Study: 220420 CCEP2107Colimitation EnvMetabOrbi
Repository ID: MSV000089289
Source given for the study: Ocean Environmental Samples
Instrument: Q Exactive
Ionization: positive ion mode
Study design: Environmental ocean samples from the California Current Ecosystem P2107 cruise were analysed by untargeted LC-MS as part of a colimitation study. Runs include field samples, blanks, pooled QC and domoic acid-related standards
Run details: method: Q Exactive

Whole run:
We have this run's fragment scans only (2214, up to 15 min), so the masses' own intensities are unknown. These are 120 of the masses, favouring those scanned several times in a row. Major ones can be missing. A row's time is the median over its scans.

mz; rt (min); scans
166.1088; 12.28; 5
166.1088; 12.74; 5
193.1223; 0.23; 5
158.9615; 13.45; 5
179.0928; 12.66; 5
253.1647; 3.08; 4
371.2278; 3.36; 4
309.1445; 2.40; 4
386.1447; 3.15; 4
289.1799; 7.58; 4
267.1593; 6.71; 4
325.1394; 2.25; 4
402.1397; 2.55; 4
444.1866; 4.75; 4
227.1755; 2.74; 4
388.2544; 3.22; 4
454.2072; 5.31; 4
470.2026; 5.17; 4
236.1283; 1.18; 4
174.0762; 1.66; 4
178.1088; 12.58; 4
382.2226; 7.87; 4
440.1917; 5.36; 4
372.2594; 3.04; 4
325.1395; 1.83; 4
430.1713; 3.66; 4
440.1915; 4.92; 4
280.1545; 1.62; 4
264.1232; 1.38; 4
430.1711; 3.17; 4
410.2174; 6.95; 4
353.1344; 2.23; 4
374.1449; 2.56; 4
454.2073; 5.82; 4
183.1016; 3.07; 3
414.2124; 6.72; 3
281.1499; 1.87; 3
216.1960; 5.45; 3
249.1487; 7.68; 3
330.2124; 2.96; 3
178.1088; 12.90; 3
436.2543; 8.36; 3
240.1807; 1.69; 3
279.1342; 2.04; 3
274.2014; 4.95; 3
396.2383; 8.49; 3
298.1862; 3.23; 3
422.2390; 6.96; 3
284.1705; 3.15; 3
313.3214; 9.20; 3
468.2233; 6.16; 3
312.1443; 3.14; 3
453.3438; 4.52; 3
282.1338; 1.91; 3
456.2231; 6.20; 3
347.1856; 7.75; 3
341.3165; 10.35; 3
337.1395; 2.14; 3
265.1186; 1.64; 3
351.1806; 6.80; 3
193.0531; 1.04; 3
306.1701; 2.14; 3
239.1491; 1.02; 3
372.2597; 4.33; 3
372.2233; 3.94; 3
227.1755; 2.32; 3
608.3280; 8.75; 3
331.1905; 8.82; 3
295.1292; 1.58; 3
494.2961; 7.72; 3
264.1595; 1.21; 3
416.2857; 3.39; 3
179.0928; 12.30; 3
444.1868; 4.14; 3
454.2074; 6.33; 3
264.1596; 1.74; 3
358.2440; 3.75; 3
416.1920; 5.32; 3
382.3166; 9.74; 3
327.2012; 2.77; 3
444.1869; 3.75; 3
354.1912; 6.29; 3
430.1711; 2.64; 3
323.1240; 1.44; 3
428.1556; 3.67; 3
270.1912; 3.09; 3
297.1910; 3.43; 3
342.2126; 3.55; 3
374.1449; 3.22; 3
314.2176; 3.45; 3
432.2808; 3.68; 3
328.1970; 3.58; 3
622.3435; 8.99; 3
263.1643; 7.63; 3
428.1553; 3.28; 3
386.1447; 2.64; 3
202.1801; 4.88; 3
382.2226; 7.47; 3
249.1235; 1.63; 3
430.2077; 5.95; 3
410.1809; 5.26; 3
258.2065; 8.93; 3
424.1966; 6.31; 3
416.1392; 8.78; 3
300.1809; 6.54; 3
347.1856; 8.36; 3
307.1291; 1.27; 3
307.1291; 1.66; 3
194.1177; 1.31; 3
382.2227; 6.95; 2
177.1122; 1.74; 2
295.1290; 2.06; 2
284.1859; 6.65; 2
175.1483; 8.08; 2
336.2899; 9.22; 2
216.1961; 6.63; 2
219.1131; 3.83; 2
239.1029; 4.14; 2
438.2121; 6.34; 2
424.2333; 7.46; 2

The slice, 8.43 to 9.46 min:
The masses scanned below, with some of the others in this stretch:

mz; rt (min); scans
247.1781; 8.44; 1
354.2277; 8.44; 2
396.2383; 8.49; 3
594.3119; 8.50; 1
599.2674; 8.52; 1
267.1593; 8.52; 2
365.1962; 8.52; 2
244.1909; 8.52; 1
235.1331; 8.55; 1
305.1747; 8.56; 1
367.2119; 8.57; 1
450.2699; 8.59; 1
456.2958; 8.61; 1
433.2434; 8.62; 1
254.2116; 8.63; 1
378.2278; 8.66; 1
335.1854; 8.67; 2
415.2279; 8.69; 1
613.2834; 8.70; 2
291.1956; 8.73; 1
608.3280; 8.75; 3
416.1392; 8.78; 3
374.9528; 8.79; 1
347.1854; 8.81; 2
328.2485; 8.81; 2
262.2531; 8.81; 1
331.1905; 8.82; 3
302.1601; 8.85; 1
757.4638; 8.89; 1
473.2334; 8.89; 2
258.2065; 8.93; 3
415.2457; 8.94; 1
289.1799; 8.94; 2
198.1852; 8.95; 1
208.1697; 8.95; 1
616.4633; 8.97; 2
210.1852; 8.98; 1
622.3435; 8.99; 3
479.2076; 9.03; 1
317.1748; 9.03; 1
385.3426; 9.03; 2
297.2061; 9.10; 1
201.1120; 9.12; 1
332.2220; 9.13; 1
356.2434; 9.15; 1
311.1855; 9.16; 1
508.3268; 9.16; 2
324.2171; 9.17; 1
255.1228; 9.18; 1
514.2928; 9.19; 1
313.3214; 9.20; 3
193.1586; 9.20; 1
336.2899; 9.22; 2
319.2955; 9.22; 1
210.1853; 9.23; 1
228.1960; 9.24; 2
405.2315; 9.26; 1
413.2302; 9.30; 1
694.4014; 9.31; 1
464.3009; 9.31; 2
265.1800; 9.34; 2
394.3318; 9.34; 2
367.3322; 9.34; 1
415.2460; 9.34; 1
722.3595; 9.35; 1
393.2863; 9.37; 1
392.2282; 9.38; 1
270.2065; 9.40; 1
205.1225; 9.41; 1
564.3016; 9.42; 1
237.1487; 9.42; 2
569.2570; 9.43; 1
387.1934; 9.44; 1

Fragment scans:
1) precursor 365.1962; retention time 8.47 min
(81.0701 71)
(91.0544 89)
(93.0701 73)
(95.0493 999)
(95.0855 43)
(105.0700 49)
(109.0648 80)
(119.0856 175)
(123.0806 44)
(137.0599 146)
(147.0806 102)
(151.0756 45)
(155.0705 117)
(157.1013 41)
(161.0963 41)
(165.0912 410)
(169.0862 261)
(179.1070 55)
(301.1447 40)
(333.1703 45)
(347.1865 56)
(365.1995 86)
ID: Composition C20H29O6+; not identified further.
Peak assignments: 365.1995: precursor; 347.1865: C20H27O5+; 333.1703: C19H25O5+; 301.1447: C18H21O4+; 179.1070: C11H15O2+; 169.0862: C9H13O3+; 165.0912: C10H13O2+; 161.0963: C11H13O+; 157.1013: C12H13+; 155.0705: C8H11O3+; 151.0756: C9H11O2+; 147.0806: C10H11O+; 137.0599: C8H9O2+; 123.0806: C8H11O+; 119.0856: C9H11+; 109.0648: C7H9O+; 105.0700: C8H9+; 95.0855: C7H11+; 95.0493: C6H7O+; 93.0701: C7H9+; 91.0544: C7H7+; 81.0701: C6H9+

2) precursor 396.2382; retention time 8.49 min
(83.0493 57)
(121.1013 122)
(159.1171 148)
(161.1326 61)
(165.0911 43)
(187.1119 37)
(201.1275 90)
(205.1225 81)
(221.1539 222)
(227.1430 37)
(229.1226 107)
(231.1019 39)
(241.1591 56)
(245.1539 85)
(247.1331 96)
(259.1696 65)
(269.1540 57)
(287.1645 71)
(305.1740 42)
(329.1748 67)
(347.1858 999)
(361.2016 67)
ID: C21H34NO6+; most likely C21H30O6 as [M+NH4]+. No structure assigned.
Peak assignments: 361.2016: C21H29O5+; 347.1858: C20H27O5+; 329.1748: C20H25O4+; 287.1645: C18H23O3+; 269.1540: C18H21O2+; 259.1696: C17H23O2+; 247.1331: C15H19O3+; 245.1539: C16H21O2+; 221.1539: C14H21O2+; 205.1225: C13H17O2+; 201.1275: C14H17O+; 165.0911: C10H13O2+; 161.1326: C12H17+; 159.1171: C12H15+; 121.1013: C9H13+; 83.0493: C5H7O+

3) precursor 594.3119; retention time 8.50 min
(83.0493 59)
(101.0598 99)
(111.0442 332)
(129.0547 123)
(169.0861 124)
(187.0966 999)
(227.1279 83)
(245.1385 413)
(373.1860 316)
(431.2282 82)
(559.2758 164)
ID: C27H48NO13+; most likely C27H44O13 as [M+NH4]+. No structure assigned. Likely class: Carboxylic acids and derivatives.
Peak assignments: 559.2758: C27H43O12+; 431.2282: C21H35O9+; 373.1860: C18H29O8+; 245.1385: C12H21O5+; 227.1279: C12H19O4+; 187.0966: C9H15O4+; 169.0861: C9H13O3+; 129.0547: C6H9O3+; 111.0442: C6H7O2+; 101.0598: C5H9O2+; 83.0493: C5H7O+

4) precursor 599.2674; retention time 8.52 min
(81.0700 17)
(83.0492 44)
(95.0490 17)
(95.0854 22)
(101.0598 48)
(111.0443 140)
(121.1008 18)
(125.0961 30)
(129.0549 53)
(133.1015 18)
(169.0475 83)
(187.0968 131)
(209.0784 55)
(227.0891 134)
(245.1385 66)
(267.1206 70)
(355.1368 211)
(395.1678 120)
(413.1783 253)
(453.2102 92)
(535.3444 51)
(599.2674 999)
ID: Comes out with scan 3, and the two masses fit one molecule, C27H44O13, as [M+NH4]+ there and [M+Na]+ here. So this ion is probably C27H44NaO13+.
Peak assignments: 599.2674: precursor; 453.2102: C21H34NaO9+; 413.1783: C18H30NaO9+; 395.1678: C18H28NaO8+; 355.1368: C15H24NaO8+; 267.1206: C12H20NaO5+; 245.1385: C12H21O5+; 227.0891: C9H16NaO5+; 209.0784: C9H14NaO4+; 187.0968: C9H15O4+; 169.0475: C6H10NaO4+; 133.1015: C10H13+; 129.0549: C6H9O3+; 125.0961: C8H13O+; 121.1008: C9H13+; 111.0443: C6H7O2+; 101.0598: C5H9O2+; 95.0854: C7H11+; 95.0490: C6H7O+; 83.0492: C5H7O+; 81.0700: C6H9+

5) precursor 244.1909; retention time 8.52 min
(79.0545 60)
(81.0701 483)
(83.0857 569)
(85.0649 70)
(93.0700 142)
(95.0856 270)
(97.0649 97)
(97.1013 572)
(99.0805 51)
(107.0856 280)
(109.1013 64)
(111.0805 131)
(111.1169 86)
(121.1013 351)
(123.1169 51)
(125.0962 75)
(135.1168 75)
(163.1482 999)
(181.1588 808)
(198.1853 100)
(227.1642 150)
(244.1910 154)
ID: Composition C13H26NO3+; not identified further.
Peak assignments: 244.1910: precursor; 227.1642: C13H23O3+; 198.1853: C12H24NO+; 181.1588: C12H21O+; 163.1482: C12H19+; 135.1168: C10H15+; 125.0962: C8H13O+; 123.1169: C9H15+; 121.1013: C9H13+; 111.1169: C8H15+; 111.0805: C7H11O+; 109.1013: C8H13+; 107.0856: C8H11+; 99.0805: C6H11O+; 97.1013: C7H13+; 97.0649: C6H9O+; 95.0856: C7H11+; 93.0700: C7H9+; 85.0649: C5H9O+; 83.0857: C6H11+; 81.0701: C6H9+; 79.0545: C6H7+

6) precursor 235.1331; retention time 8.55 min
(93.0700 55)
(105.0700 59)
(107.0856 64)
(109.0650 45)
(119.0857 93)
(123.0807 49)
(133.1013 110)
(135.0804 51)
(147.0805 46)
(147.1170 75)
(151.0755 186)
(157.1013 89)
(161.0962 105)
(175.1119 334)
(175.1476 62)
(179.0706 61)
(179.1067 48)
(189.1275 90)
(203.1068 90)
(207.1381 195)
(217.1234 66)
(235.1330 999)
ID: Composition C14H19O3+; not identified further.
Peak assignments: 235.1330: precursor; 217.1234: C14H17O2+; 207.1381: C13H19O2+; 203.1068: C13H15O2+; 189.1275: C13H17O+; 179.1067: C11H15O2+; 179.0706: C10H11O3+; 175.1119: C12H15O+; 161.0962: C11H13O+; 157.1013: C12H13+; 151.0755: C9H11O2+; 147.1170: C11H15+; 147.0805: C10H11O+; 135.0804: C9H11O+; 133.1013: C10H13+; 123.0807: C8H11O+; 119.0857: C9H11+; 109.0650: C7H9O+; 107.0856: C8H11+; 105.0700: C8H9+; 93.0700: C7H9+

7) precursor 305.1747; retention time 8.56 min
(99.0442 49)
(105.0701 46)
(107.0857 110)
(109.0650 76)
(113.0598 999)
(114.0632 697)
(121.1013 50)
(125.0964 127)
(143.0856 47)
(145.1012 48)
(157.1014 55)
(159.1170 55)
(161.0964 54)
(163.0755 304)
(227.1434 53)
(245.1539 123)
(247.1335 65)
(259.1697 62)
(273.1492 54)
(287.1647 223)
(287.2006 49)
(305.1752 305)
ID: Composition C18H25O4+; not identified further.
Peak assignments: 305.1752: precursor; 287.1647: C18H23O3+; 273.1492: C17H21O3+; 259.1697: C17H23O2+; 247.1335: C15H19O3+; 245.1539: C16H21O2+; 227.1434: C16H19O+; 163.0755: C10H11O2+; 161.0964: C11H13O+; 159.1170: C12H15+; 157.1014: C12H13+; 145.1012: C11H13+; 143.0856: C11H11+; 125.0964: C8H13O+; 121.1013: C9H13+; 113.0598: C6H9O2+; 109.0650: C7H9O+; 107.0857: C8H11+; 105.0701: C8H9+; 99.0442: C5H7O2+

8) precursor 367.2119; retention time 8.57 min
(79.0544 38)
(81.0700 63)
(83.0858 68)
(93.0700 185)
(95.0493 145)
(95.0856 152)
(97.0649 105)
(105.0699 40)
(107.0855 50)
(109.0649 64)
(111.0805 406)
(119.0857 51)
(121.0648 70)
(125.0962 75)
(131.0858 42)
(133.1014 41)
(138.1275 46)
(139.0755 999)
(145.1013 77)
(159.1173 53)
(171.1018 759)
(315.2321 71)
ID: Composition C20H31O6+; not identified further.
Peak assignments: 171.1018: C9H15O3+; 159.1173: C12H15+; 145.1013: C11H13+; 139.0755: C8H11O2+; 133.1014: C10H13+; 131.0858: C10H11+; 125.0962: C8H13O+; 121.0648: C8H9O+; 119.0857: C9H11+; 111.0805: C7H11O+; 109.0649: C7H9O+; 107.0855: C8H11+; 105.0699: C8H9+; 97.0649: C6H9O+; 95.0856: C7H11+; 95.0493: C6H7O+; 93.0700: C7H9+; 83.0858: C6H11+; 81.0700: C6H9+

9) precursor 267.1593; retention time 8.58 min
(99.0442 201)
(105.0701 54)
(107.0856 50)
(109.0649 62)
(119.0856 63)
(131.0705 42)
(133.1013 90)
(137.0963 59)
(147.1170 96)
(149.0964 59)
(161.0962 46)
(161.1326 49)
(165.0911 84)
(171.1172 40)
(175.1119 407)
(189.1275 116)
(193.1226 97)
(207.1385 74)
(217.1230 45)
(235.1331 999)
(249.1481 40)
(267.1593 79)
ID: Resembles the [M+H]+ spectrum of Methyl jasmonate (CCC=CCC1C(=O)CCC1CC(=O)OC, m/z 225.1485); the precursor differs by +C2H2O. Likely C15H22O4, observed as [M+H]+. The formula is firmer than the structure.
Peak assignments: 267.1593: precursor; 249.1481: C15H21O3+; 235.1331: C14H19O3+; 217.1230: C14H17O2+; 207.1385: C13H19O2+; 193.1226: C12H17O2+; 189.1275: C13H17O+; 175.1119: C12H15O+; 165.0911: C10H13O2+; 161.1326: C12H17+; 161.0962: C11H13O+; 149.0964: C10H13O+; 147.1170: C11H15+; 137.0963: C9H13O+; 133.1013: C10H13+; 119.0856: C9H11+; 109.0649: C7H9O+; 107.0856: C8H11+; 105.0701: C8H9+; 99.0442: C5H7O2+

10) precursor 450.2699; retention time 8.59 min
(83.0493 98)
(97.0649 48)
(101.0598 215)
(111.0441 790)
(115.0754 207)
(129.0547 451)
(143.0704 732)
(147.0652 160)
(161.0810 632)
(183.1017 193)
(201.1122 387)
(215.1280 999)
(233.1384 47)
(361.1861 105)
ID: C21H40NO9+; most likely C21H36O9 as [M+NH4]+. No structure assigned.
Peak assignments: 361.1861: C17H29O8+; 233.1384: C11H21O5+; 215.1280: C11H19O4+; 201.1122: C10H17O4+; 183.1017: C10H15O3+; 161.0810: C7H13O4+; 147.0652: C6H11O4+; 143.0704: C7H11O3+; 129.0547: C6H9O3+; 115.0754: C6H11O2+; 111.0441: C6H7O2+; 101.0598: C5H9O2+; 97.0649: C6H9O+; 83.0493: C5H7O+

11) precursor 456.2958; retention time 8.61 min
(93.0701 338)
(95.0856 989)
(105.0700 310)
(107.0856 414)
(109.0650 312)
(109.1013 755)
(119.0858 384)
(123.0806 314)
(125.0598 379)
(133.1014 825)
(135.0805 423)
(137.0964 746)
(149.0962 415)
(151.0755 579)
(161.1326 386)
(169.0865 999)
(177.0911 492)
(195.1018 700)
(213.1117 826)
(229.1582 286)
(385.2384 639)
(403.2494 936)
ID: C24H42NO7+; most likely C24H38O7 as [M+NH4]+. No structure assigned.
Peak assignments: 403.2494: C24H35O5+; 385.2384: C24H33O4+; 229.1582: C16H21O+; 213.1117: C11H17O4+; 195.1018: C11H15O3+; 177.0911: C11H13O2+; 169.0865: C9H13O3+; 161.1326: C12H17+; 151.0755: C9H11O2+; 149.0962: C10H13O+; 137.0964: C9H13O+; 135.0805: C9H11O+; 133.1014: C10H13+; 125.0598: C7H9O2+; 123.0806: C8H11O+; 119.0858: C9H11+; 109.1013: C8H13+; 109.0650: C7H9O+; 107.0856: C8H11+; 105.0700: C8H9+; 95.0856: C7H11+; 93.0701: C7H9+

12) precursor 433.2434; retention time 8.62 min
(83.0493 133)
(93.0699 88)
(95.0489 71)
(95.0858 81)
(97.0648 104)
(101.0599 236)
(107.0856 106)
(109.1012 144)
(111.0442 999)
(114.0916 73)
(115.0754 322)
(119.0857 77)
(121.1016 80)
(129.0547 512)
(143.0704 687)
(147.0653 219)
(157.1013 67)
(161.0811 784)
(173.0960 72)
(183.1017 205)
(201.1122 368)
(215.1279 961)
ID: Appears at about the same time as scan 10, and together they fit one molecule, C21H36O9, as [M+NH4]+ there and [M+H]+ here. So this ion is probably C21H37O9+.
Peak assignments: 215.1279: C11H19O4+; 201.1122: C10H17O4+; 183.1017: C10H15O3+; 173.0960: C12H13O+; 161.0811: C7H13O4+; 157.1013: C12H13+; 147.0653: C6H11O4+; 143.0704: C7H11O3+; 129.0547: C6H9O3+; 121.1016: C9H13+; 119.0857: C9H11+; 115.0754: C6H11O2+; 111.0442: C6H7O2+; 109.1012: C8H13+; 107.0856: C8H11+; 101.0599: C5H9O2+; 97.0648: C6H9O+; 95.0858: C7H11+; 95.0489: C6H7O+; 93.0699: C7H9+; 83.0493: C5H7O+

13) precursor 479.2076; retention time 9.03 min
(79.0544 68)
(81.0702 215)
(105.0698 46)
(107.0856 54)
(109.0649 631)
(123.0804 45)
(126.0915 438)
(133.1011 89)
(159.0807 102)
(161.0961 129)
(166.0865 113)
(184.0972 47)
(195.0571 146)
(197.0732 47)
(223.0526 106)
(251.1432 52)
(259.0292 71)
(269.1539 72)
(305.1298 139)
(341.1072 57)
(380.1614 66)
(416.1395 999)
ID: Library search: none. No formula scored well. Low-mass fragments fit 166.0865 C9H12NO2+, 133.1011 C10H13+, 126.0915 C7H12NO+, 109.0649 C7H9O+, 107.0856 C8H11+, 81.0702 C6H9+, 79.0544 C6H7+.

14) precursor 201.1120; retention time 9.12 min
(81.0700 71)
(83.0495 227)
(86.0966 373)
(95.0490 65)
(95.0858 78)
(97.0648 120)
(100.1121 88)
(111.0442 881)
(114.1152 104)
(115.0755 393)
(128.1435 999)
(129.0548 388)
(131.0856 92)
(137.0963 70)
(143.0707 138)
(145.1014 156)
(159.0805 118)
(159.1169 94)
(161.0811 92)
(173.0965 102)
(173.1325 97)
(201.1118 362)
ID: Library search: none. No formula scored well. Low-mass fragments fit 161.0811 C7H13O4+, 143.0707 C7H11O3+, 137.0963 C9H13O+, 129.0548 C6H9O3+, 115.0755 C6H11O2+, 111.0442 C6H7O2+, 97.0648 C6H9O+, 95.0858 C7H11+, 95.0490 C6H7O+, 83.0495 C5H7O+, 81.0700 C6H9+.

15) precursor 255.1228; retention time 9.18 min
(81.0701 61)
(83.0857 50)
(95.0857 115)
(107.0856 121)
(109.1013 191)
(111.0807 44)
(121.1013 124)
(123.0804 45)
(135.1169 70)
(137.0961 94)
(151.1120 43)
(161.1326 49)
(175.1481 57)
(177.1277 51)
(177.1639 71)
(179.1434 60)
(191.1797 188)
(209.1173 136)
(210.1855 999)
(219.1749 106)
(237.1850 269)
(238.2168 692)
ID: Composition C13H19O5+; not identified further. This scan alone may not settle the call. Much of the strong signal is not assigned to this ion.

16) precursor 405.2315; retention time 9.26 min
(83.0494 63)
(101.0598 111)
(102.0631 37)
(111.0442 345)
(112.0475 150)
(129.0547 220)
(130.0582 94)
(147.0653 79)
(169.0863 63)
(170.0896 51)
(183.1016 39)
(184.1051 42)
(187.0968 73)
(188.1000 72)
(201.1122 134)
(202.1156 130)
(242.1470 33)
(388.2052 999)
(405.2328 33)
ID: Ion formula probably C19H34NO8+. The selected precursor is its M+1 isotope peak.

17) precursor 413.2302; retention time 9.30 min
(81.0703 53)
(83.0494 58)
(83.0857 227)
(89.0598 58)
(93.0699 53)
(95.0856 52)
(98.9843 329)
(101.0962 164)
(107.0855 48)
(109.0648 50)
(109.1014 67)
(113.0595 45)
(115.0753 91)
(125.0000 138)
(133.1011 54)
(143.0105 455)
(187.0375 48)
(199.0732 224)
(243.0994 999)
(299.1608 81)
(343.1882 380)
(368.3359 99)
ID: C18H38O8P+; most likely C18H37O8P as [M+H]+. No structure assigned. Likely class: Organic phosphoric acids and derivatives.
Peak assignments: 343.1882: C14H32O7P+; 243.0994: C8H20O6P+; 199.0732: C6H16O5P+; 187.0375: C4H12O6P+; 143.0105: C2H8O5P+; 133.1011: C10H13+; 125.0000: C2H6O4P+; 115.0753: C6H11O2+; 113.0595: C6H9O2+; 109.1014: C8H13+; 109.0648: C7H9O+; 107.0855: C8H11+; 101.0962: C6H13O+; 98.9843: H4O4P+; 95.0856: C7H11+; 93.0699: C7H9+; 89.0598: C4H9O2+; 83.0857: C6H11+; 83.0494: C5H7O+; 81.0703: C6H9+

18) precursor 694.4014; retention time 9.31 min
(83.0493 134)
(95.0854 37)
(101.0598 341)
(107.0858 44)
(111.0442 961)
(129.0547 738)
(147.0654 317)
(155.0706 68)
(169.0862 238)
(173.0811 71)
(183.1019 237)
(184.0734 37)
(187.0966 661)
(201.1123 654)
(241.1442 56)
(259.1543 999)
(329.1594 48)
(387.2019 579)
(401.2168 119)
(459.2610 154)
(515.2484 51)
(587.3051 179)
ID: C33H60NO14+; most likely C33H56O14 as [M+NH4]+. No structure assigned. Likely class: Carboxylic acids and derivatives.
Peak assignments: 401.2168: C20H33O8+; 387.2019: C19H31O8+; 329.1594: C16H25O7+; 259.1543: C13H23O5+; 241.1442: C13H21O4+; 201.1123: C10H17O4+; 187.0966: C9H15O4+; 183.1019: C10H15O3+; 173.0811: C8H13O4+; 169.0862: C9H13O3+; 155.0706: C8H11O3+; 147.0654: C6H11O4+; 129.0547: C6H9O3+; 111.0442: C6H7O2+; 107.0858: C8H11+; 101.0598: C5H9O2+; 83.0493: C5H7O+

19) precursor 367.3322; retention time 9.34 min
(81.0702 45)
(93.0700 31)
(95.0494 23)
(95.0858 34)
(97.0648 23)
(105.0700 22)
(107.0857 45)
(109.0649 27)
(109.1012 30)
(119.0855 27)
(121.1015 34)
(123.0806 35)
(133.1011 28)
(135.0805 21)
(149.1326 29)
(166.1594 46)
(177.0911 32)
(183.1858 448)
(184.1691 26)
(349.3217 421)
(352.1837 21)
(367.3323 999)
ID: Ion formula probably C22H43N2O2+.
Peak assignments: 367.3323: precursor; 349.3217: C22H41N2O+; 184.1691: C11H22NO+; 183.1858: C11H23N2+; 177.0911: C11H13O2+; 166.1594: C11H20N+; 149.1326: C11H17+; 135.0805: C9H11O+; 133.1011: C10H13+; 123.0806: C8H11O+; 121.1015: C9H13+; 119.0855: C9H11+; 109.1012: C8H13+; 109.0649: C7H9O+; 107.0857: C8H11+; 105.0700: C8H9+; 97.0648: C6H9O+; 95.0858: C7H11+; 95.0494: C6H7O+; 93.0700: C7H9+; 81.0702: C6H9+

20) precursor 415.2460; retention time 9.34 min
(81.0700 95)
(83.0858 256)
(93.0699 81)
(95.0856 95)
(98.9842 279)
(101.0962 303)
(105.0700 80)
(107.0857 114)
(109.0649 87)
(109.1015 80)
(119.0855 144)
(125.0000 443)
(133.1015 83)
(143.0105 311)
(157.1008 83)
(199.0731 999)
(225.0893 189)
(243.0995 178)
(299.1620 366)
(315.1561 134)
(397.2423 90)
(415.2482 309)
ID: [M+H]+ of C18H39O8P; probably bis(2-butoxyethyl) 2-(3-hydroxybutoxy)ethyl phosphate, CCCCOCCOP(=O)(OCCOCCCC)OCCOCCC(C)O or a near isomer. Likely class: Organic phosphoric acids and derivatives.
Peak assignments: 415.2482: precursor; 315.1561: C12H28O7P+; 299.1620: C12H28O6P+; 243.0995: C8H20O6P+; 225.0893: C8H18O5P+; 199.0731: C6H16O5P+; 157.1008: C12H13+; 143.0105: C2H8O5P+; 133.1015: C10H13+; 125.0000: C2H6O4P+; 119.0855: C9H11+; 109.1015: C8H13+; 109.0649: C7H9O+; 107.0857: C8H11+; 105.0700: C8H9+; 101.0962: C6H13O+; 98.9842: H4O4P+; 95.0856: C7H11+; 93.0699: C7H9+; 83.0858: C6H11+; 81.0700: C6H9+

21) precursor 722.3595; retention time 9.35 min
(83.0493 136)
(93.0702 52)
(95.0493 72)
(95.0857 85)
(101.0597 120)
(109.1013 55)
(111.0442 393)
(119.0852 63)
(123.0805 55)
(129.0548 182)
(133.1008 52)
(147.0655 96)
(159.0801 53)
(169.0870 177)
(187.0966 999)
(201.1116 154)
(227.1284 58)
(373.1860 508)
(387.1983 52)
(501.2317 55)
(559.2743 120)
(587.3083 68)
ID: C33H56NO16+; most likely C33H52O16 as [M+NH4]+. No structure assigned.
Peak assignments: 587.3083: C29H47O12+; 559.2743: C27H43O12+; 373.1860: C18H29O8+; 227.1284: C12H19O4+; 201.1116: C10H17O4+; 187.0966: C9H15O4+; 169.0870: C9H13O3+; 159.0801: C11H11O+; 147.0655: C6H11O4+; 133.1008: C10H13+; 129.0548: C6H9O3+; 123.0805: C8H11O+; 119.0852: C9H11+; 111.0442: C6H7O2+; 109.1013: C8H13+; 101.0597: C5H9O2+; 95.0857: C7H11+; 95.0493: C6H7O+; 93.0702: C7H9+; 83.0493: C5H7O+

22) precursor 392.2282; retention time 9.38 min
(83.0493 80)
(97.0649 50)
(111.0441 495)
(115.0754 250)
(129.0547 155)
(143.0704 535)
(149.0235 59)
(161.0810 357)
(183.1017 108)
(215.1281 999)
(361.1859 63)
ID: C18H34NO8+; most likely C18H30O8 as [M+NH4]+. No structure assigned.
Ranked candidates for C18H30O8 [M+NH4]+: COC(=O)CCCCC(=O)OCCCCOC(=O)CCCCC(=O)OC 0.31; not listed 0.69
Peak assignments: 361.1859: C17H29O8+; 215.1281: C11H19O4+; 183.1017: C10H15O3+; 161.0810: C7H13O4+; 149.0235: C8H5O3+; 143.0704: C7H11O3+; 129.0547: C6H9O3+; 115.0754: C6H11O2+; 111.0441: C6H7O2+; 97.0649: C6H9O+; 83.0493: C5H7O+

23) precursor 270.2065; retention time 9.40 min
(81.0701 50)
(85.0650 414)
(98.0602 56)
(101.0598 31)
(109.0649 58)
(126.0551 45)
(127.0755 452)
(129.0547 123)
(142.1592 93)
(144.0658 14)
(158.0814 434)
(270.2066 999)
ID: Ion formula probably C15H28NO3+.
Peak assignments: 270.2066: precursor; 158.0814: C7H12NO3+; 142.1592: C9H20N+; 129.0547: C6H9O3+; 127.0755: C7H11O2+; 126.0551: C6H8NO2+; 109.0649: C7H9O+; 101.0598: C5H9O2+; 98.0602: C5H8NO+; 85.0650: C5H9O+; 81.0701: C6H9+

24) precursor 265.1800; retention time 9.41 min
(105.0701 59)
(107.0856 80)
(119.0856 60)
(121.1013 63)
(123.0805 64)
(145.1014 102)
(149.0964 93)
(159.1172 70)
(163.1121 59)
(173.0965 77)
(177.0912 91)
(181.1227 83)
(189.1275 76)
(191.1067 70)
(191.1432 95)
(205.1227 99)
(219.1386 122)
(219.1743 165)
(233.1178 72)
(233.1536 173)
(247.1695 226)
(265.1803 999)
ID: Composition C16H25O3+; not identified further.
Peak assignments: 265.1803: precursor; 247.1695: C16H23O2+; 233.1536: C15H21O2+; 219.1743: C15H23O+; 219.1386: C14H19O2+; 205.1227: C13H17O2+; 191.1432: C13H19O+; 191.1067: C12H15O2+; 189.1275: C13H17O+; 181.1227: C11H17O2+; 177.0912: C11H13O2+; 163.1121: C11H15O+; 159.1172: C12H15+; 149.0964: C10H13O+; 145.1014: C11H13+; 123.0805: C8H11O+; 121.1013: C9H13+; 119.0856: C9H11+; 107.0856: C8H11+; 105.0701: C8H9+

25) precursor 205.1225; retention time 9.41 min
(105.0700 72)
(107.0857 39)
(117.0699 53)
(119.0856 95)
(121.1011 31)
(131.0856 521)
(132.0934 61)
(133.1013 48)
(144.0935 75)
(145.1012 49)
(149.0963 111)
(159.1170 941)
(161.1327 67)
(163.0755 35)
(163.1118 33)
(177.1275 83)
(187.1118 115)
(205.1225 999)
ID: Composition C13H17O2+; not identified further.
Peak assignments: 205.1225: precursor; 187.1118: C13H15O+; 177.1275: C12H17O+; 161.1327: C12H17+; 159.1170: C12H15+; 149.0963: C10H13O+; 145.1012: C11H13+; 133.1013: C10H13+; 131.0856: C10H11+; 119.0856: C9H11+; 117.0699: C9H9+; 107.0857: C8H11+; 105.0700: C8H9+

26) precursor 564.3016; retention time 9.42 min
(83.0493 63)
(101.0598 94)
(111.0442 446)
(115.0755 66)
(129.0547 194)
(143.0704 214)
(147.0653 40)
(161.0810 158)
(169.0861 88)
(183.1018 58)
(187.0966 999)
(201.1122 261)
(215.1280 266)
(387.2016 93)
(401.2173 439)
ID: C26H46NO12+; most likely C26H42O12 as [M+NH4]+. No structure assigned. Likely class: Carboxylic acids and derivatives.
Peak assignments: 401.2173: C20H33O8+; 387.2016: C19H31O8+; 215.1280: C11H19O4+; 201.1122: C10H17O4+; 187.0966: C9H15O4+; 183.1018: C10H15O3+; 169.0861: C9H13O3+; 161.0810: C7H13O4+; 147.0653: C6H11O4+; 143.0704: C7H11O3+; 129.0547: C6H9O3+; 115.0755: C6H11O2+; 111.0442: C6H7O2+; 101.0598: C5H9O2+; 83.0493: C5H7O+

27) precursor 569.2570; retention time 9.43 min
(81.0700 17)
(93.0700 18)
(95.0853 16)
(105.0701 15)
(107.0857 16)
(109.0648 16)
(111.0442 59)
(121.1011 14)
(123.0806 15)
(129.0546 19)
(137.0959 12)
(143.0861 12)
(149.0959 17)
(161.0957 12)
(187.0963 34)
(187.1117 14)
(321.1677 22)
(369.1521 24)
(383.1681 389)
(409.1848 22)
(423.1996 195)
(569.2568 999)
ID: Appears at about the same time as scan 26, and together they fit one molecule, C26H42O12, as [M+NH4]+ there and [M+Na]+ here. So this ion is probably C26H42NaO12+.
Peak assignments: 569.2568: precursor; 423.1996: C20H32NaO8+; 409.1848: C19H30NaO8+; 383.1681: C17H28NaO8+; 369.1521: C16H26NaO8+; 321.1677: C16H26NaO5+; 187.0963: C9H15O4+; 149.0959: C10H13O+; 129.0546: C6H9O3+; 111.0442: C6H7O2+; 109.0648: C7H9O+; 107.0857: C8H11+; 95.0853: C7H11+; 93.0700: C7H9+; 81.0700: C6H9+

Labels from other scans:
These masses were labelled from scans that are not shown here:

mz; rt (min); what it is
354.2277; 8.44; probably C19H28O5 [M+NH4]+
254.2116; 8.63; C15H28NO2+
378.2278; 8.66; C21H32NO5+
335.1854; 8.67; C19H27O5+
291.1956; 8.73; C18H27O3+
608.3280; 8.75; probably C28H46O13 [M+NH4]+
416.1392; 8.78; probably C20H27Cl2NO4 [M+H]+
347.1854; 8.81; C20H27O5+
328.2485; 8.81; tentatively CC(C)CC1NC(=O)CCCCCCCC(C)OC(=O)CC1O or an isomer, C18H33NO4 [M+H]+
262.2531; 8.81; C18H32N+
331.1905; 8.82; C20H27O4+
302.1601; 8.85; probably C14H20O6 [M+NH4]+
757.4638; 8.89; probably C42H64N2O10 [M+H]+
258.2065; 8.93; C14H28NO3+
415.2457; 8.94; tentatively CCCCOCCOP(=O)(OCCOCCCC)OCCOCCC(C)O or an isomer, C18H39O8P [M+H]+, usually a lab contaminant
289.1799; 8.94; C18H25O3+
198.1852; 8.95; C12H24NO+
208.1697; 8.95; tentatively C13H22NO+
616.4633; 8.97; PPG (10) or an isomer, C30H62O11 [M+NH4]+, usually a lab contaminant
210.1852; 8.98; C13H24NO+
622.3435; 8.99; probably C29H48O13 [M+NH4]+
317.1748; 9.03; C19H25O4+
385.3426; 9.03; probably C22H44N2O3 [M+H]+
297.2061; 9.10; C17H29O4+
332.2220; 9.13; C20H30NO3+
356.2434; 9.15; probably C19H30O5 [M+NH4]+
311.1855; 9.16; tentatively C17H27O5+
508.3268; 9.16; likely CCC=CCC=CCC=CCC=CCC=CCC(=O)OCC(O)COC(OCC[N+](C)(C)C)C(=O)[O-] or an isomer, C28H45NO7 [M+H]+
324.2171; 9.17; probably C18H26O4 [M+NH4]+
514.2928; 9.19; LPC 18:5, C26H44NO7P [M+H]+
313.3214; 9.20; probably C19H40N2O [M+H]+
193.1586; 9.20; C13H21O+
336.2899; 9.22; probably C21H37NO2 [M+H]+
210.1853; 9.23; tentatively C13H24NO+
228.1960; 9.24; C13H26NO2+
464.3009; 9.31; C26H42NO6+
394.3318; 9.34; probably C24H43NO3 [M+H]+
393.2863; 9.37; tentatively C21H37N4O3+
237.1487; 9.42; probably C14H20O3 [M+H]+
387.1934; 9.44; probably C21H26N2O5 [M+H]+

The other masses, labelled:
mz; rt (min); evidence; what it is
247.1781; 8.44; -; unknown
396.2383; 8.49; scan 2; probably C21H30O6 [M+NH4]+
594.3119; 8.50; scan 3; probably C27H44O13 [M+NH4]+
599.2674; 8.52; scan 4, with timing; probably [M+Na]+ of the molecule that gives 594.3119 (C27H44O13)
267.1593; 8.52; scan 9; probably C15H22O4 [M+H]+
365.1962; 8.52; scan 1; C20H29O6+
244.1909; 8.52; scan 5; C13H26NO3+
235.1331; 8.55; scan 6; C14H19O3+
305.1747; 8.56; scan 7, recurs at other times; C18H25O4+ (perhaps background, or a peak's tail)
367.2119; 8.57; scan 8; C20H31O6+
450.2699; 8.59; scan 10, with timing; probably [M+NH4]+ of the molecule that gives 433.2434 (C21H36O9)
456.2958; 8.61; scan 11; probably C24H38O7 [M+NH4]+
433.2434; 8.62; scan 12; probably C21H36O9 [M+H]+
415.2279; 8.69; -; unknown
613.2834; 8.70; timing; probably [M+Na]+ of the molecule that gives 608.3280 (C28H46O13)
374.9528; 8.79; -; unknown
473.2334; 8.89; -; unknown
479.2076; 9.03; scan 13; unknown
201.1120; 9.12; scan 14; unknown
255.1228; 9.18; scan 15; probably C13H19O5+ (the spectrum may be mixed)
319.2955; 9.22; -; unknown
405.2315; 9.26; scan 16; perhaps an isotope peak of C19H34NO8+
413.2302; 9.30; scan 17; probably C18H37O8P [M+H]+
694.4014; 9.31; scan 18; probably C33H56O14 [M+NH4]+
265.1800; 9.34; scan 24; C16H25O3+
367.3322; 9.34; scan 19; tentatively C22H43N2O2+
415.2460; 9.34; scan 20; likely bis(2-butoxyethyl) 2-(3-hydroxybutoxy)ethyl phosphate or an isomer, C18H39O8P [M+H]+, usually a lab contaminant
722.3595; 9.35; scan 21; probably C33H52O16 [M+NH4]+
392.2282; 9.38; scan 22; probably C18H30O8 [M+NH4]+
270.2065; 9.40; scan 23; tentatively C15H28NO3+
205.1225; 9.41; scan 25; C13H17O2+
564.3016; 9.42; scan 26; probably C26H42O12 [M+NH4]+
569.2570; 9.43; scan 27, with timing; probably [M+Na]+ of the molecule that gives 564.3016 (C26H42O12)

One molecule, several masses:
- At 8.50 min, 2 masses probably come from one molecule, C27H44O13: 594.3119 [M+NH4]+ and 599.2674 [M+Na]+.
- At 8.62 min, 2 masses probably come from one molecule, C21H36O9: 433.2434 [M+H]+ and 450.2699 [M+NH4]+.
- At 8.75 min, 2 masses probably come from one molecule, C28H46O13: 608.3280 [M+NH4]+ and 613.2834 [M+Na]+.
- At 9.42 min, 2 masses probably come from one molecule, C26H42O12: 564.3016 [M+NH4]+ and 569.2570 [M+Na]+.